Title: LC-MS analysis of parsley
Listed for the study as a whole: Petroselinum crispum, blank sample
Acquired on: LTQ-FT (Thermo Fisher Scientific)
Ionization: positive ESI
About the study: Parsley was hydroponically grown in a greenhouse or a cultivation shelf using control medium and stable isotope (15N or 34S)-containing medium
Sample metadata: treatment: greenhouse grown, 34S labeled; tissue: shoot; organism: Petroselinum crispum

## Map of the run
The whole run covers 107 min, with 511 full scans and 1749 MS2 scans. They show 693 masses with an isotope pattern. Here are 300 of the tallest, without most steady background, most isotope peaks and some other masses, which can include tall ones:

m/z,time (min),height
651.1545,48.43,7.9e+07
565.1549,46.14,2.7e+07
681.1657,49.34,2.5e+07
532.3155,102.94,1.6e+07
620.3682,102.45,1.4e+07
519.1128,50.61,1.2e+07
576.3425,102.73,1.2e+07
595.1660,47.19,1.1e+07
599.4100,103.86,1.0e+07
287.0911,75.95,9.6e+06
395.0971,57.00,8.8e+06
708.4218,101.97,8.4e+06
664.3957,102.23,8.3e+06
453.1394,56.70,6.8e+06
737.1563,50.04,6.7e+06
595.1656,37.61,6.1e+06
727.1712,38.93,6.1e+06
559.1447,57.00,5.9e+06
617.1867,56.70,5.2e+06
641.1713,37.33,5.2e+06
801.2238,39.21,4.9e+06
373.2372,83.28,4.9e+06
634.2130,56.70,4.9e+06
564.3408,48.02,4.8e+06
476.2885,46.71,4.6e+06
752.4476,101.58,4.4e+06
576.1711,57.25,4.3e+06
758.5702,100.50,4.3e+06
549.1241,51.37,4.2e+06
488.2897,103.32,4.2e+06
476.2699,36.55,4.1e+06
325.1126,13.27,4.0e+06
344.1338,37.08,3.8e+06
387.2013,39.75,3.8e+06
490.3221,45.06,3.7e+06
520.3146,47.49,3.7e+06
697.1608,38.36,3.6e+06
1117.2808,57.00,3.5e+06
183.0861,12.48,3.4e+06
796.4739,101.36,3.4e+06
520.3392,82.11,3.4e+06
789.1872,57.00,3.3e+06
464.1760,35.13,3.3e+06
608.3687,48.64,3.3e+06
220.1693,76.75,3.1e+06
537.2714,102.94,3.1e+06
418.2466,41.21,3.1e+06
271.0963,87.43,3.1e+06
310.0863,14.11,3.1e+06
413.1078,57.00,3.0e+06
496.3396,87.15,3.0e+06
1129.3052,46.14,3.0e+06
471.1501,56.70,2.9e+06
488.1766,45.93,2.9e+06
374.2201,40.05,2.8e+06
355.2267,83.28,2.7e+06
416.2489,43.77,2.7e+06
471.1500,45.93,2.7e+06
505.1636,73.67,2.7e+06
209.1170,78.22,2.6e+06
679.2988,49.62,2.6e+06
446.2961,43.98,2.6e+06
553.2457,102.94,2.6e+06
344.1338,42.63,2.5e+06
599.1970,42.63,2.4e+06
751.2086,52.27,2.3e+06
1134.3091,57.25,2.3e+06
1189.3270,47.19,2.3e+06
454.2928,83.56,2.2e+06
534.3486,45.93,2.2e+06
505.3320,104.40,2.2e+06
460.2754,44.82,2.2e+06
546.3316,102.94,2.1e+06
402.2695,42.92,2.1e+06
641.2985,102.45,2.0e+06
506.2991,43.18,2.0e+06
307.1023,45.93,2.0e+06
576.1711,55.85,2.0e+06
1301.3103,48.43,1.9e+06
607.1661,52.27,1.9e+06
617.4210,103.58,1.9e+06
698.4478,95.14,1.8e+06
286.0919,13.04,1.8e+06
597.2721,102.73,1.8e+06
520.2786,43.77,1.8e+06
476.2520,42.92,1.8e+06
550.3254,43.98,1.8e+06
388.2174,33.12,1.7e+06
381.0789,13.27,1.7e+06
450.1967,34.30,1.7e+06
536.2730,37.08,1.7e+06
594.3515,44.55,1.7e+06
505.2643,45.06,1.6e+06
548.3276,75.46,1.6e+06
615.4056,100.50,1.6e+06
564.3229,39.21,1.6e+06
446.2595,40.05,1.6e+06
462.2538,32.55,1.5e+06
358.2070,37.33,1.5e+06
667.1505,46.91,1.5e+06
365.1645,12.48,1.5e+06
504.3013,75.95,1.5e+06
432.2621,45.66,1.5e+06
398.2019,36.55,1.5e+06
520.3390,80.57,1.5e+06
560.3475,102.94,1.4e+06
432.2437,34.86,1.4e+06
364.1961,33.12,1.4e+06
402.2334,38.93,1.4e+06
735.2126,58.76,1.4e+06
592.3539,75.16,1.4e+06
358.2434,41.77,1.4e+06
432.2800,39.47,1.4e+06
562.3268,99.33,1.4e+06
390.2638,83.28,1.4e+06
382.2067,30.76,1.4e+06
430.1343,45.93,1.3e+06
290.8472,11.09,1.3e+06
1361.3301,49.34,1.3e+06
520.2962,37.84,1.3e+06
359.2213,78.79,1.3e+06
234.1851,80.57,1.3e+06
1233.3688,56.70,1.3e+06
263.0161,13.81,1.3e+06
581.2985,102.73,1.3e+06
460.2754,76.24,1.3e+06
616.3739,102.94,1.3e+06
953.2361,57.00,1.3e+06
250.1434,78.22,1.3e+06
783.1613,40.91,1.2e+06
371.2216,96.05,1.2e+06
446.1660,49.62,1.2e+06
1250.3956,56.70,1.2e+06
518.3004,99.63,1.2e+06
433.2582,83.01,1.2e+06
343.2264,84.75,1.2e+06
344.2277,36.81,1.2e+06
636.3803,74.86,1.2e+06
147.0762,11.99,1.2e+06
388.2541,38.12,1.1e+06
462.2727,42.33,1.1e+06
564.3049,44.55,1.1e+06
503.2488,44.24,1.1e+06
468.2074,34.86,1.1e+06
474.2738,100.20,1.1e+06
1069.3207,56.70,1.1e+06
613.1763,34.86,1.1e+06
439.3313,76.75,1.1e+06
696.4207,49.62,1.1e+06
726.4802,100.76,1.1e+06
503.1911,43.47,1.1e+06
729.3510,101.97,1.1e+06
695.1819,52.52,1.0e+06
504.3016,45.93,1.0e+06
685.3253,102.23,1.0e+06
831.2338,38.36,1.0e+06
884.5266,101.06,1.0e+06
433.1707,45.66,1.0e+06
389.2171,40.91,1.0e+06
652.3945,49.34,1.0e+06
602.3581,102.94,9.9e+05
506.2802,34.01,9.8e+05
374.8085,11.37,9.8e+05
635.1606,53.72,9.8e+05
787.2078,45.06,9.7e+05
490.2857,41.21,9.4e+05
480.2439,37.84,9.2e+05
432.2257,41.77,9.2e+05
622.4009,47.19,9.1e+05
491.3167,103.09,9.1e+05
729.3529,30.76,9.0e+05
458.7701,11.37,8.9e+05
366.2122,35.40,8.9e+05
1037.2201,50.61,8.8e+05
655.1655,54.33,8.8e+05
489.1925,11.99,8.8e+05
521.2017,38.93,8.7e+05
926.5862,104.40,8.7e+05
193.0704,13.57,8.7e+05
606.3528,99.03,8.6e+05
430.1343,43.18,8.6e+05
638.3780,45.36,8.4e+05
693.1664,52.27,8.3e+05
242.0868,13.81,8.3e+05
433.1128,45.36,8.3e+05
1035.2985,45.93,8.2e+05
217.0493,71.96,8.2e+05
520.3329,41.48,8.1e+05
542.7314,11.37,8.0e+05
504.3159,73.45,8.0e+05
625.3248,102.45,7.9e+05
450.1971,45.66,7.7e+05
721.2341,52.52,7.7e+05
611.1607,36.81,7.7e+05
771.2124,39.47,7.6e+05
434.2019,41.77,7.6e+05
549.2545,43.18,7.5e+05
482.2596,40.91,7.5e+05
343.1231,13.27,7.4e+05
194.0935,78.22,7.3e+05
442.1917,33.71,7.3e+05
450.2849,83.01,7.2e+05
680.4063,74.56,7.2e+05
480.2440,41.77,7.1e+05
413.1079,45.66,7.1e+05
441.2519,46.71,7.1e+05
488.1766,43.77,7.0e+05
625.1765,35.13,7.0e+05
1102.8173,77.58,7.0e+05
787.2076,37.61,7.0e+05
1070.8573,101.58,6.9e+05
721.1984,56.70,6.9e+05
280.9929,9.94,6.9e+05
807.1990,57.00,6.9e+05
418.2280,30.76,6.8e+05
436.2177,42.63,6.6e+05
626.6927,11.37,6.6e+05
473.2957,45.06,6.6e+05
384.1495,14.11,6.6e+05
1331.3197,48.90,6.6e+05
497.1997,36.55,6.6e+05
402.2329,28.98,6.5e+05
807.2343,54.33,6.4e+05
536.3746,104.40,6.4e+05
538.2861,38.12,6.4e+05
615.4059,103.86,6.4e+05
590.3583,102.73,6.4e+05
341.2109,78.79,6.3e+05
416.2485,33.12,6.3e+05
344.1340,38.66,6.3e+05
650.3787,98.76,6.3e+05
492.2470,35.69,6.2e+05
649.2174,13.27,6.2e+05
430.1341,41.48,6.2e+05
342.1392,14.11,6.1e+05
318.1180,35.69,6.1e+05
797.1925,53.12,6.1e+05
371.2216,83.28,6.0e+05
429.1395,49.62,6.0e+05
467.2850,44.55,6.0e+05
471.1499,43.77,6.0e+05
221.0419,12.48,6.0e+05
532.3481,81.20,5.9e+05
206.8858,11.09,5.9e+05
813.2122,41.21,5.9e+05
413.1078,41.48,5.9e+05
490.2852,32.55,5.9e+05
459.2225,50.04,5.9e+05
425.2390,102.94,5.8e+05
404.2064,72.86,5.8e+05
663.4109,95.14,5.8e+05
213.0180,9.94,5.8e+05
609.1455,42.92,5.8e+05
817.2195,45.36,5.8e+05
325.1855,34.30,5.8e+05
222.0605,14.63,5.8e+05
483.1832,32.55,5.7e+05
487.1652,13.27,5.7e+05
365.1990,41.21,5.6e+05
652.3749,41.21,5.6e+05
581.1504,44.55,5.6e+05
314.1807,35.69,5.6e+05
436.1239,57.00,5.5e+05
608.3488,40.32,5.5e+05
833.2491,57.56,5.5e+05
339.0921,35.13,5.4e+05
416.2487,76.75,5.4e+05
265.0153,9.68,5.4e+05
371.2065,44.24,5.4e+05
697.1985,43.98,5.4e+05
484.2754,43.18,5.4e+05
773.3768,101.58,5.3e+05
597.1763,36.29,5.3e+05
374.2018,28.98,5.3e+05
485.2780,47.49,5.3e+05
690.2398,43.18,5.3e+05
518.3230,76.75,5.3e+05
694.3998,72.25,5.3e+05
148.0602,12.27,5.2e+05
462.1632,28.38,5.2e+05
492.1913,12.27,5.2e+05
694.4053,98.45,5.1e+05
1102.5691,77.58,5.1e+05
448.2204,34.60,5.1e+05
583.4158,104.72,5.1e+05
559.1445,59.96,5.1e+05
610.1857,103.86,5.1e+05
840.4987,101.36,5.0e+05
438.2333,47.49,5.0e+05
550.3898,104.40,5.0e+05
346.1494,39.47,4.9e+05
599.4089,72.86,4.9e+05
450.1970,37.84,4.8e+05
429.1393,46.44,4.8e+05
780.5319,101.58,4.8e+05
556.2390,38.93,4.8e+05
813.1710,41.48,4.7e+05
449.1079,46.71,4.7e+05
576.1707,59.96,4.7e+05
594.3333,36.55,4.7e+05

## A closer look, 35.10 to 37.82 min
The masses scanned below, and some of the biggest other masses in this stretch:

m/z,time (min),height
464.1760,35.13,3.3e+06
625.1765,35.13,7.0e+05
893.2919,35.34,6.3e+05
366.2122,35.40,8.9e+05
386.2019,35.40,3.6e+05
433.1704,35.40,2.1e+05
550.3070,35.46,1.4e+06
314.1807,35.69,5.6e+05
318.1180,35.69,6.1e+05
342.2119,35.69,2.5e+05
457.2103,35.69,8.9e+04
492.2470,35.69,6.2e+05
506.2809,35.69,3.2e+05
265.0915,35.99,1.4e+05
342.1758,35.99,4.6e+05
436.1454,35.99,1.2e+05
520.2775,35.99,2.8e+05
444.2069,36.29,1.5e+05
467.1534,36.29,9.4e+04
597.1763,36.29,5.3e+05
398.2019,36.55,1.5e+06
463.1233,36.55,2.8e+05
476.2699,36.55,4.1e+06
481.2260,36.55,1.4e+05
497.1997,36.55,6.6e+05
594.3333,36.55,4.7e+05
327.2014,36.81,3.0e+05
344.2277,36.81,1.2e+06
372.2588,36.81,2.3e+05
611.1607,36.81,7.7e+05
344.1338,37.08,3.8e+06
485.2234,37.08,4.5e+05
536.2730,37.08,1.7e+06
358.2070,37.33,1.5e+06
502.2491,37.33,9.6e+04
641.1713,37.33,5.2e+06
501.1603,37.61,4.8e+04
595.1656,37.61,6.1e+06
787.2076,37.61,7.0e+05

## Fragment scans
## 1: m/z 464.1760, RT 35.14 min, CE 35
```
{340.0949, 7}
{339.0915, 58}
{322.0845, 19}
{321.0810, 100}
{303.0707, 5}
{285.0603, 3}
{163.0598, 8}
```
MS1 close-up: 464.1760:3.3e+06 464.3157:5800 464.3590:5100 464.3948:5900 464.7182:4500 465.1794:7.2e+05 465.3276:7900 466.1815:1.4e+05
Ion C19H30NO12+, likely [M+NH4]+ of C19H26O12; structure open. (p = 0.99). Class: Organooxygen compounds.
Annotated peaks: 339.0915 C12H19O11+; 321.0810 C12H17O10+; 303.0707 C12H15O9+; 163.0598 C6H11O5+

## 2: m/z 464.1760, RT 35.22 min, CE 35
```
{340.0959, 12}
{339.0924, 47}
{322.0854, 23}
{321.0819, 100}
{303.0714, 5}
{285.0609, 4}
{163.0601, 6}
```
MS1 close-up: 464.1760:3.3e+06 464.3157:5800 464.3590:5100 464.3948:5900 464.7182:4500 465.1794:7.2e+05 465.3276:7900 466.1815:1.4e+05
Ion C19H30NO12+, likely [M+NH4]+ of C19H26O12; structure open. (p = 0.99).
Annotated peaks: 339.0924 C12H19O11+; 321.0819 C12H17O10+; 303.0714 C12H15O9+; 163.0601 C6H11O5+

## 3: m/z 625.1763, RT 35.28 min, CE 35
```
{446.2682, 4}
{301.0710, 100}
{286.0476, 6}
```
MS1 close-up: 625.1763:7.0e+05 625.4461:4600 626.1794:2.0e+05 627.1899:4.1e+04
Composition C28H33O16+; not identified further. (p = 1.00).
Annotated peaks: 301.0710 C16H13O6+

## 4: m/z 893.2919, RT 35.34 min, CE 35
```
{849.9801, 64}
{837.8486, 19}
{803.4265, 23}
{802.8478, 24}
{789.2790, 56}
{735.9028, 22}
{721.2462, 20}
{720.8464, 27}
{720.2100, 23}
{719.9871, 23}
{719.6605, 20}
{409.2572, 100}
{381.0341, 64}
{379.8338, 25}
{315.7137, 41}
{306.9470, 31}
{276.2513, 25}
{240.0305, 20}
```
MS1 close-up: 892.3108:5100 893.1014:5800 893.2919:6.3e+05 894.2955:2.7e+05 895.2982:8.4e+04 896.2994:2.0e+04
Ion formula probably C38H53O24+. Some main peaks are unassigned, so the spectrum may be mixed.

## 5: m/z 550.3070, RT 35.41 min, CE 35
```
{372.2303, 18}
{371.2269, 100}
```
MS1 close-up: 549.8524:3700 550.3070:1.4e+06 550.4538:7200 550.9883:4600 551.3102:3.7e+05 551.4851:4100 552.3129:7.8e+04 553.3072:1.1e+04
Ion C22H48NO14+, likely [M+NH4]+ of C22H44O14; structure open. (p = 0.93). Class: Organooxygen compounds.
Structure candidates for C22H44O14 [M+NH4]+, most likely first: OCCOCCOCCOCCOCCOCCOCCOCCOC1OC(CO)C(O)C(O)C1O (in silico): 0.20; other: 0.80
Annotated peaks: 371.2269 C16H35O9+

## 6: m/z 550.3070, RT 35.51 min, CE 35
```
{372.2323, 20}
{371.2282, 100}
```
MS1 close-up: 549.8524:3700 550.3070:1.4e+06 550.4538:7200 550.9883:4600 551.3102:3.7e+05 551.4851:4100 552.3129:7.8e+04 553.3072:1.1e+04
Ion C22H48NO14+, likely [M+NH4]+ of C22H44O14; structure open. (p = 0.93).
Structure candidates for C22H44O14 [M+NH4]+, most likely first: OCCOCCOCCOCCOCCOCCOCCOCCOC1OC(CO)C(O)C(O)C1O (in silico): 0.20; other: 0.80
Annotated peaks: 371.2282 C16H35O9+

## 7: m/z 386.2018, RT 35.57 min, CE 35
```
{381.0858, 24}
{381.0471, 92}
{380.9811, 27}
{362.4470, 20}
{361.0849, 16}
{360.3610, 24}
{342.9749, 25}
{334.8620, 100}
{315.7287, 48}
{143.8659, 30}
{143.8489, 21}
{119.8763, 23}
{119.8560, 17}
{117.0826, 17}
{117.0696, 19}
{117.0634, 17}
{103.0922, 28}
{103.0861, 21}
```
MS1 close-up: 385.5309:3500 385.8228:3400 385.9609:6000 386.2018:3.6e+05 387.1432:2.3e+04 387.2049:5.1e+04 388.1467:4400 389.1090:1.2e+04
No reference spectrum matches. No confident formula.

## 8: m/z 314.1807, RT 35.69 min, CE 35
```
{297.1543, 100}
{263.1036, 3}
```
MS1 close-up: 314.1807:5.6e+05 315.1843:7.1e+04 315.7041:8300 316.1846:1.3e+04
Ion formula probably C12H28NO8+. This ion alone may not settle the call. (p = 0.76).
Annotated peaks: 297.1543 C12H25O8+ (NH3 lost)

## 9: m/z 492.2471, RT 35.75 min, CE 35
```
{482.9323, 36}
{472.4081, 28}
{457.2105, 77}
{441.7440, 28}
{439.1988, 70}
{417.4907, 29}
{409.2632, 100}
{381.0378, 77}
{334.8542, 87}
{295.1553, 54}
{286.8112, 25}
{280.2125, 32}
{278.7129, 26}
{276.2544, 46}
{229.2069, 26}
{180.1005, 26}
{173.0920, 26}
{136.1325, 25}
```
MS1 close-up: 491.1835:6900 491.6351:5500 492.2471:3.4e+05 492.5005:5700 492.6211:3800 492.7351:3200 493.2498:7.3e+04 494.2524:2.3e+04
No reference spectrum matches. No confident formula. Mass differences fit H2O + NH3 to 457.2105.

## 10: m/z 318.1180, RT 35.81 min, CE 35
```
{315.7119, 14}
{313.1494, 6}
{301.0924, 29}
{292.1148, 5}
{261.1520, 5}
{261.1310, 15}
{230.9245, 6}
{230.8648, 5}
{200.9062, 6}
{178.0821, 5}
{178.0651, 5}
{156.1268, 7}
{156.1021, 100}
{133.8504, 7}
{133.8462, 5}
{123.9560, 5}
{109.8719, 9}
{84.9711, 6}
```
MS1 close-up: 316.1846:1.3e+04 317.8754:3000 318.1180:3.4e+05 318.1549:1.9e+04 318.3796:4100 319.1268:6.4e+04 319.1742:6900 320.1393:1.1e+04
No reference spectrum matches. Candidate ion formulas, none certain: C13H20NO8+, score 0.30. Mass differences fit NH3 to 301.0924.

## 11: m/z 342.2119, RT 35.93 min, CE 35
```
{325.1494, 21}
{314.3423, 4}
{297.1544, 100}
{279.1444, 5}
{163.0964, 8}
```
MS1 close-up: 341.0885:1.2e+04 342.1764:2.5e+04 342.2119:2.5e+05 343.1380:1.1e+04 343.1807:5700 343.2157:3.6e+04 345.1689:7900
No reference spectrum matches. Candidate ion formulas, none certain: C14H32NO8+, score 0.43. Mass differences fit C2H7N to 297.1544.

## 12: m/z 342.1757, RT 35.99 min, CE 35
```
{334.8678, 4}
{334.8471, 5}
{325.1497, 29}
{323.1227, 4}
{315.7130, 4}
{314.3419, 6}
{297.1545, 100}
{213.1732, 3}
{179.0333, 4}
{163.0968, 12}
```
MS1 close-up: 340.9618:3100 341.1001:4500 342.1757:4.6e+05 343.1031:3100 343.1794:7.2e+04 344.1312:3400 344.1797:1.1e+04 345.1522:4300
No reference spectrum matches. Candidate ion formulas, none certain: C13H28NO9+, score 0.89. The first would be C13H24O9 as [M+NH4]+. Assuming C13H28NO9+: peaks explained: 325.1497 C13H25O9+, 297.1545 C12H25O8+, 163.0968 C7H15O4+. Mass differences fit NH3 to 325.1497, CH3NO to 297.1545.

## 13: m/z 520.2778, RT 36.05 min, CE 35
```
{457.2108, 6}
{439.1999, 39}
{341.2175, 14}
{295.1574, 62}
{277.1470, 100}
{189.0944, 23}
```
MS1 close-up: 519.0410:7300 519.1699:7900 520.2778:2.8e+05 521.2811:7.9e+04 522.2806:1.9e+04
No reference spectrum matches. Candidate ion formulas, none certain: C21H46NO11S+, score 0.10.

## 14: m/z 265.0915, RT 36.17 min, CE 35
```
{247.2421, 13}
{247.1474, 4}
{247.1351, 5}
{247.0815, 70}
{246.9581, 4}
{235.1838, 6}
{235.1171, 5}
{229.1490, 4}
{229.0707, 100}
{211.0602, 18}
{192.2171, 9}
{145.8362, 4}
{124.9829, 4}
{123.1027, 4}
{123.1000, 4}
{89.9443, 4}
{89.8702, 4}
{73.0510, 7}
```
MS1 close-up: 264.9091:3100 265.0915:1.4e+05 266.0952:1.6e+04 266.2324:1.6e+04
Ion formula probably C10H17O8+. (p = 0.86).
Annotated peaks: 247.0815 C10H15O7+ (H2O lost); 229.0707 C10H13O6+ (2 H2O lost); 211.0602 C10H11O5+ (3 H2O lost)

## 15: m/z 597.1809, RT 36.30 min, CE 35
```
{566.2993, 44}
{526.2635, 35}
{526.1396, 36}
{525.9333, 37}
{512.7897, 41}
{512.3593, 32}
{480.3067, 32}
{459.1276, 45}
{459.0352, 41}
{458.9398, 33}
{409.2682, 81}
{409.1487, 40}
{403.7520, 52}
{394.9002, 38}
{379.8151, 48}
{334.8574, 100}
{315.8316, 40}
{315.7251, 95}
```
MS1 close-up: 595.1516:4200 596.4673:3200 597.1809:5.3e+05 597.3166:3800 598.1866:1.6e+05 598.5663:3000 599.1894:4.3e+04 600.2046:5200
Ion formula probably C27H33O15+. Some main peaks are unassigned, so the spectrum may be mixed.

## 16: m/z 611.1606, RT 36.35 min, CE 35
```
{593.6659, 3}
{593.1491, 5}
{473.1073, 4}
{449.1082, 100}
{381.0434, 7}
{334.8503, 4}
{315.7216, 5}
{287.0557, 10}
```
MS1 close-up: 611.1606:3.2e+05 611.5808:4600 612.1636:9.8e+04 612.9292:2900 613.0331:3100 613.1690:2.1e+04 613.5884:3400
Composition C27H31O16+; not identified further. (p = 0.99).
Annotated peaks: 593.1491 C27H29O15+ (H2O lost); 449.1082 C21H21O11+; 287.0557 C15H11O6+

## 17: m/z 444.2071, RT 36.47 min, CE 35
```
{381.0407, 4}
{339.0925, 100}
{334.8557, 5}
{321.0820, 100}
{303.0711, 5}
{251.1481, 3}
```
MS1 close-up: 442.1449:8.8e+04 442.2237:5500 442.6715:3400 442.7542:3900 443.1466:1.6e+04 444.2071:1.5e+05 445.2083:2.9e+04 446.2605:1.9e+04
Ion C17H34NO12+, likely [M+NH4]+ of C17H30O12; structure open. Some main peaks are unassigned, so the spectrum may be mixed.

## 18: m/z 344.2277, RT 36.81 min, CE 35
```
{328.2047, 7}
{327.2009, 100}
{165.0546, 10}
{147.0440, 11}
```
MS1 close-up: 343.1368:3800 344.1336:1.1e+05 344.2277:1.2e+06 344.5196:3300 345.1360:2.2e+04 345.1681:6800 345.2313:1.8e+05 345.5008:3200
Tentatively heptaethylene glycol, OCCOCCOCCOCCOCCOCCOCCO or a related isomer (C14H30O8, [M+NH4]+). This ion alone may not settle the call. (p = 0.58).
Annotated peaks: 327.2009 C14H31O8+ (NH3 lost); 165.0546 C9H9O3+; 147.0440 C9H7O2+

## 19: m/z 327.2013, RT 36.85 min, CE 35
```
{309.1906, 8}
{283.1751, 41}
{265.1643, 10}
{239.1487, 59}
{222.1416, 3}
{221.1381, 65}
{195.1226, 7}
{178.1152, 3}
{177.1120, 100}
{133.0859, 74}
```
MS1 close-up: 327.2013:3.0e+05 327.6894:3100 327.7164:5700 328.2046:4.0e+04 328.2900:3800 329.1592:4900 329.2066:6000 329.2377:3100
Elutes with scan 18, and the two masses fit one molecule, C14H30O8, as [M+NH4]+ there and [M+H]+ here. So this ion is probably C14H31O8+.
Annotated peaks: 309.1906 C14H29O7+ (H2O lost); 283.1751 C12H27O7+ (C2H4O lost); 265.1643 C12H25O6+ (C2H6O2 lost); 239.1487 C10H23O6+ (C4H8O2 lost); 221.1381 C10H21O5+; 195.1226 C8H19O5+; 177.1120 C8H17O4+; 133.0859 C6H13O3+

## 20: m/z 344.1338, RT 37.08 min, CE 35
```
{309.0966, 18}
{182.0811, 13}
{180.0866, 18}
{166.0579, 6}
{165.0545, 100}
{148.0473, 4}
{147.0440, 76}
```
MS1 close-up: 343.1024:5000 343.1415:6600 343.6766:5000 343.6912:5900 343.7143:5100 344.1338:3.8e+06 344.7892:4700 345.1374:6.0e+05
Ion C15H22NO8+, likely [M+NH4]+ of C15H18O8; structure open. (p = 0.96). Class: Organooxygen compounds.
Annotated peaks: 309.0966 C15H17O7+ (H2O + NH3 lost); 182.0811 C9H12NO3+; 180.0866 C6H14NO5+; 165.0545 C9H9O3+; 147.0440 C9H7O2+

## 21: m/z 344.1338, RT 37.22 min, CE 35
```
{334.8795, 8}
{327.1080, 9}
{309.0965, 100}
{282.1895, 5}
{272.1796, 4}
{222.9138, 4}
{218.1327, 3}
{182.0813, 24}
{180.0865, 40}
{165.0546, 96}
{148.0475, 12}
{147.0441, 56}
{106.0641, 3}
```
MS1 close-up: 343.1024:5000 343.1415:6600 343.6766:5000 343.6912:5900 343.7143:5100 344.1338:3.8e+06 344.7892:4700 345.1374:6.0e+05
Composition C15H22NO8+; not identified further. (p = 0.98).
Annotated peaks: 327.1080 C15H19O8+ (NH3 lost); 309.0965 C15H17O7+ (H2O + NH3 lost); 182.0813 C9H12NO3+; 180.0865 C6H14NO5+; 165.0546 C9H9O3+; 147.0441 C9H7O2+

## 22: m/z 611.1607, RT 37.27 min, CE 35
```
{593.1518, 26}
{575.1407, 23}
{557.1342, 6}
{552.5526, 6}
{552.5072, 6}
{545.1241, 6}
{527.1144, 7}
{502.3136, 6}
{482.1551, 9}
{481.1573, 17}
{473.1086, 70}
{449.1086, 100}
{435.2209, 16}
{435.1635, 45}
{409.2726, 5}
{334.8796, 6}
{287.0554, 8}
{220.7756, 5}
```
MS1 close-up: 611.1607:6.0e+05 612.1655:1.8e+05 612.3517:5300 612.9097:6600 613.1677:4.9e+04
Composition C27H31O16+; not identified further. (p = 0.99).
Annotated peaks: 593.1518 C27H29O15+ (H2O lost); 575.1407 C27H27O14+ (2 H2O lost); 473.1086 C23H21O11+; 449.1086 C21H21O11+; 435.1635 C22H27O9+; 287.0554 C15H11O6+

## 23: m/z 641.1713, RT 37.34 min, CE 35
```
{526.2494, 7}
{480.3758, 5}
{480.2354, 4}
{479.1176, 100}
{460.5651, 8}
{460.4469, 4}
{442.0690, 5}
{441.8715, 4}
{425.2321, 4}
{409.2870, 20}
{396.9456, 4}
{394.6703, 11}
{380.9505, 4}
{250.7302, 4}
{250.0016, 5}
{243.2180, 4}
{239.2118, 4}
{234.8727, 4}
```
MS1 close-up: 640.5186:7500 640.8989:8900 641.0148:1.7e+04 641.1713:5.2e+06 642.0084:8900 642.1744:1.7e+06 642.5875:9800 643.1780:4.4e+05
Ion C28H33O17+, likely [M]+ of C28H33O17; structure open. (p = 0.74).
Structure candidates for C28H33O17 [M]+, most likely first: Petunidin 3,5-O-diglucoside, COc1cc(-c2[o+]c3cc(O)cc(OC4OC(CO)C(O)C(O)C4O)c3cc2OC2OC(CO)C(O)C(O)C2O)cc(O)c1O: 0.38; COc1cc(-c2[o+]c3cc(OC4OC(CO)C(O)C(O)C4O)cc(O)c3cc2OC2OC(CO)C(O)C(O)C2O)cc(O)c1O: 0.05; other: 0.57
Annotated peaks: 479.1176 C22H23O12+

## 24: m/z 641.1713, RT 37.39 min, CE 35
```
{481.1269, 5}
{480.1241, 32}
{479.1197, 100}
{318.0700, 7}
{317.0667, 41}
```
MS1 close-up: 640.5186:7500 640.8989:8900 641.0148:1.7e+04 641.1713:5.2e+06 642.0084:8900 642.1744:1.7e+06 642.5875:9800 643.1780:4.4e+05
C28H32O17, seen as [M+H]+. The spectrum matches Isorhamnetin-3,7-di-O-glucoside, COc1cc(-c2oc3cc(OC4OC(CO)C(O)C(O)C4O)cc(O)c3c(=O)c2OC2OC(CO)C(O)C(O)C2O)ccc1O (MSI level 2). Regioisomers cannot be ruled out by MS2.
Annotated peaks: 479.1197 C22H23O12+; 317.0667 C16H13O7+

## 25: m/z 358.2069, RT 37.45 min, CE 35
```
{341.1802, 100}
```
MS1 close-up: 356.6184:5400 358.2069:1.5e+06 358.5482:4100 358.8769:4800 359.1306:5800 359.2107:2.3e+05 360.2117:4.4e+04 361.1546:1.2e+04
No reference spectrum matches. Candidate ion formulas, none certain: C14H32NO9+, score 0.89. The first would be C14H28O9 as [M+NH4]+. Mass differences fit NH3 to 341.1802.

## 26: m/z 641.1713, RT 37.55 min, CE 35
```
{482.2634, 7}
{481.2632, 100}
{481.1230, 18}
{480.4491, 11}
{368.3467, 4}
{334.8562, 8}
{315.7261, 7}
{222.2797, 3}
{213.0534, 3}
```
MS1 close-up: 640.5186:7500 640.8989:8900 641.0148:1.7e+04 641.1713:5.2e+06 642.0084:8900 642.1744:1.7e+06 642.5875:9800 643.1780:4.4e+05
Ion formula probably C28H33O17+. A better scan would help confirm this. Some main peaks are unassigned, so the spectrum may be mixed.

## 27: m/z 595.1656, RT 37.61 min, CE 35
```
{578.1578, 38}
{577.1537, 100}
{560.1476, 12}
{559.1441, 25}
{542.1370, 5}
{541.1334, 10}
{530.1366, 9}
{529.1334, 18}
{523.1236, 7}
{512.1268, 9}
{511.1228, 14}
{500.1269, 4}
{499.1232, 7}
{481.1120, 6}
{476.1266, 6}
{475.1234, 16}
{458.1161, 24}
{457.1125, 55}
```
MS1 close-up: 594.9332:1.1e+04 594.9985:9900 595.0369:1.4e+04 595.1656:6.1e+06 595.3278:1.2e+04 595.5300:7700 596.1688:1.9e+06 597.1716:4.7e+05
Composition C27H31O15+; not identified further. (p = 1.00).
Annotated peaks: 577.1537 C27H29O14+ (H2O lost); 559.1441 C27H27O13+ (2 H2O lost); 541.1334 C27H25O12+ (3 H2O lost); 529.1334 C26H25O12+; 523.1236 C27H23O11+; 511.1228 C26H23O11+; 499.1232 C25H23O11+; 481.1120 C25H21O10+; 475.1234 C23H23O11+; 457.1125 C23H21O10+

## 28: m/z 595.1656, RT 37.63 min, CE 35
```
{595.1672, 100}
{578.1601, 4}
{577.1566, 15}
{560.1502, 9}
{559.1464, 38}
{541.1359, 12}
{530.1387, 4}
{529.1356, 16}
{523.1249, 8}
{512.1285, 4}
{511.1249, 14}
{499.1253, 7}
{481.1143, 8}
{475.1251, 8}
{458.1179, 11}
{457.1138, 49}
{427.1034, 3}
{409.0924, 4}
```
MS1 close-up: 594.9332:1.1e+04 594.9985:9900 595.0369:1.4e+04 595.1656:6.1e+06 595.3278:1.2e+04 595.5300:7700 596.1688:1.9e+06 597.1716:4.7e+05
Composition C27H31O15+; not identified further. (p = 1.00).
Annotated peaks: 595.1672 precursor; 577.1566 C27H29O14+ (H2O lost); 559.1464 C27H27O13+ (2 H2O lost); 541.1359 C27H25O12+ (3 H2O lost); 529.1356 C26H25O12+; 523.1249 C27H23O11+; 511.1249 C26H23O11+; 499.1253 C25H23O11+; 481.1143 C25H21O10+; 475.1251 C23H23O11+; 457.1138 C23H21O10+; 427.1034 C22H19O9+

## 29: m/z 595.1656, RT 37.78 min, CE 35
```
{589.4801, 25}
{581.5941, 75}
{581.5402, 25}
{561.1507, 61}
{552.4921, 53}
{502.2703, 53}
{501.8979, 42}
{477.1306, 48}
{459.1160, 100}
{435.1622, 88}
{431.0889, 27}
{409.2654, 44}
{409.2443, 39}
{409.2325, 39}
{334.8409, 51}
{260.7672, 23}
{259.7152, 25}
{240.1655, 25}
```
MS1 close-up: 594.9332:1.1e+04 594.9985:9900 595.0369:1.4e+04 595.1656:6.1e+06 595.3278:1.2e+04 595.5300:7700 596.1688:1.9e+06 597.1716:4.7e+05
Ion formula probably C27H31O15+. A better scan would help confirm this. Some main peaks are unassigned, so the spectrum may be mixed.

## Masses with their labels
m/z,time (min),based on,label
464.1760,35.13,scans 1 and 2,probably C19H26O12 [M+NH4]+
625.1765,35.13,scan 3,C28H33O16+
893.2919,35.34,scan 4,tentatively C38H53O24+ (the spectrum may be mixed)
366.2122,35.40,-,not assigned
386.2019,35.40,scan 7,not assigned
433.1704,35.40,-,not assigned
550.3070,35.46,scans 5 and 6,probably C22H44O14 [M+NH4]+
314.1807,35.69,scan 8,"tentatively C12H28NO8+, in a PEG-type series, so probably a contaminant"
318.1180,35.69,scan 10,not assigned
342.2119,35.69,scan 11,not assigned
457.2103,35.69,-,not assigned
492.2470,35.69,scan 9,not assigned
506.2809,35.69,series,"likely an ethoxylated polymer, one of a series 44.026 Da apart in neutral mass"
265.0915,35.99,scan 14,tentatively C10H17O8+
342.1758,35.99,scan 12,not assigned
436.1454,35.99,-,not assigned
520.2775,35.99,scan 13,not assigned
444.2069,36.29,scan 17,probably C17H30O12 [M+NH4]+ (the spectrum may be mixed)
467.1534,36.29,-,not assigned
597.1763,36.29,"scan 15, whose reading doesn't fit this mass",not assigned
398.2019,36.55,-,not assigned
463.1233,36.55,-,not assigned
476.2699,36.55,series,"likely an ethoxylated polymer, one of a series 44.026 Da apart in neutral mass"
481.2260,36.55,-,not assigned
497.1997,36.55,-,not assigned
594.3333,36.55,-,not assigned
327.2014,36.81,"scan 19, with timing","probably [M+H]+ of the molecule that gives 344.2277 (tentatively heptaethylene glycol or an isomer), usually a lab contaminant"
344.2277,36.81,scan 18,"tentatively heptaethylene glycol or an isomer, C14H30O8 [M+NH4]+, usually a lab contaminant"
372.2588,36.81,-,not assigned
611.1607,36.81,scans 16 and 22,C27H31O16+
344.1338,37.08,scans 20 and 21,probably C15H18O8 [M+NH4]+
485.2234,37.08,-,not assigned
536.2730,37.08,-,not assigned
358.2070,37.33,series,"likely an ethoxylated polymer, one of a series 44.026 Da apart in neutral mass"
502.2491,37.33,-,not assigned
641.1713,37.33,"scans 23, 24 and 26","putatively Isorhamnetin-3,7-di-O-glucoside or an isomer, C28H32O17 [M+H]+"
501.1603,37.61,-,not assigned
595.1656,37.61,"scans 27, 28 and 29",C27H31O15+
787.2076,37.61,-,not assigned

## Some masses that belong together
- At 36.81 min, 2 masses probably come from one molecule, tentatively heptaethylene glycol or an isomer (C14H30O8), usually a lab contaminant: 344.2277 [M+NH4]+ and 327.2014 [M+H]+.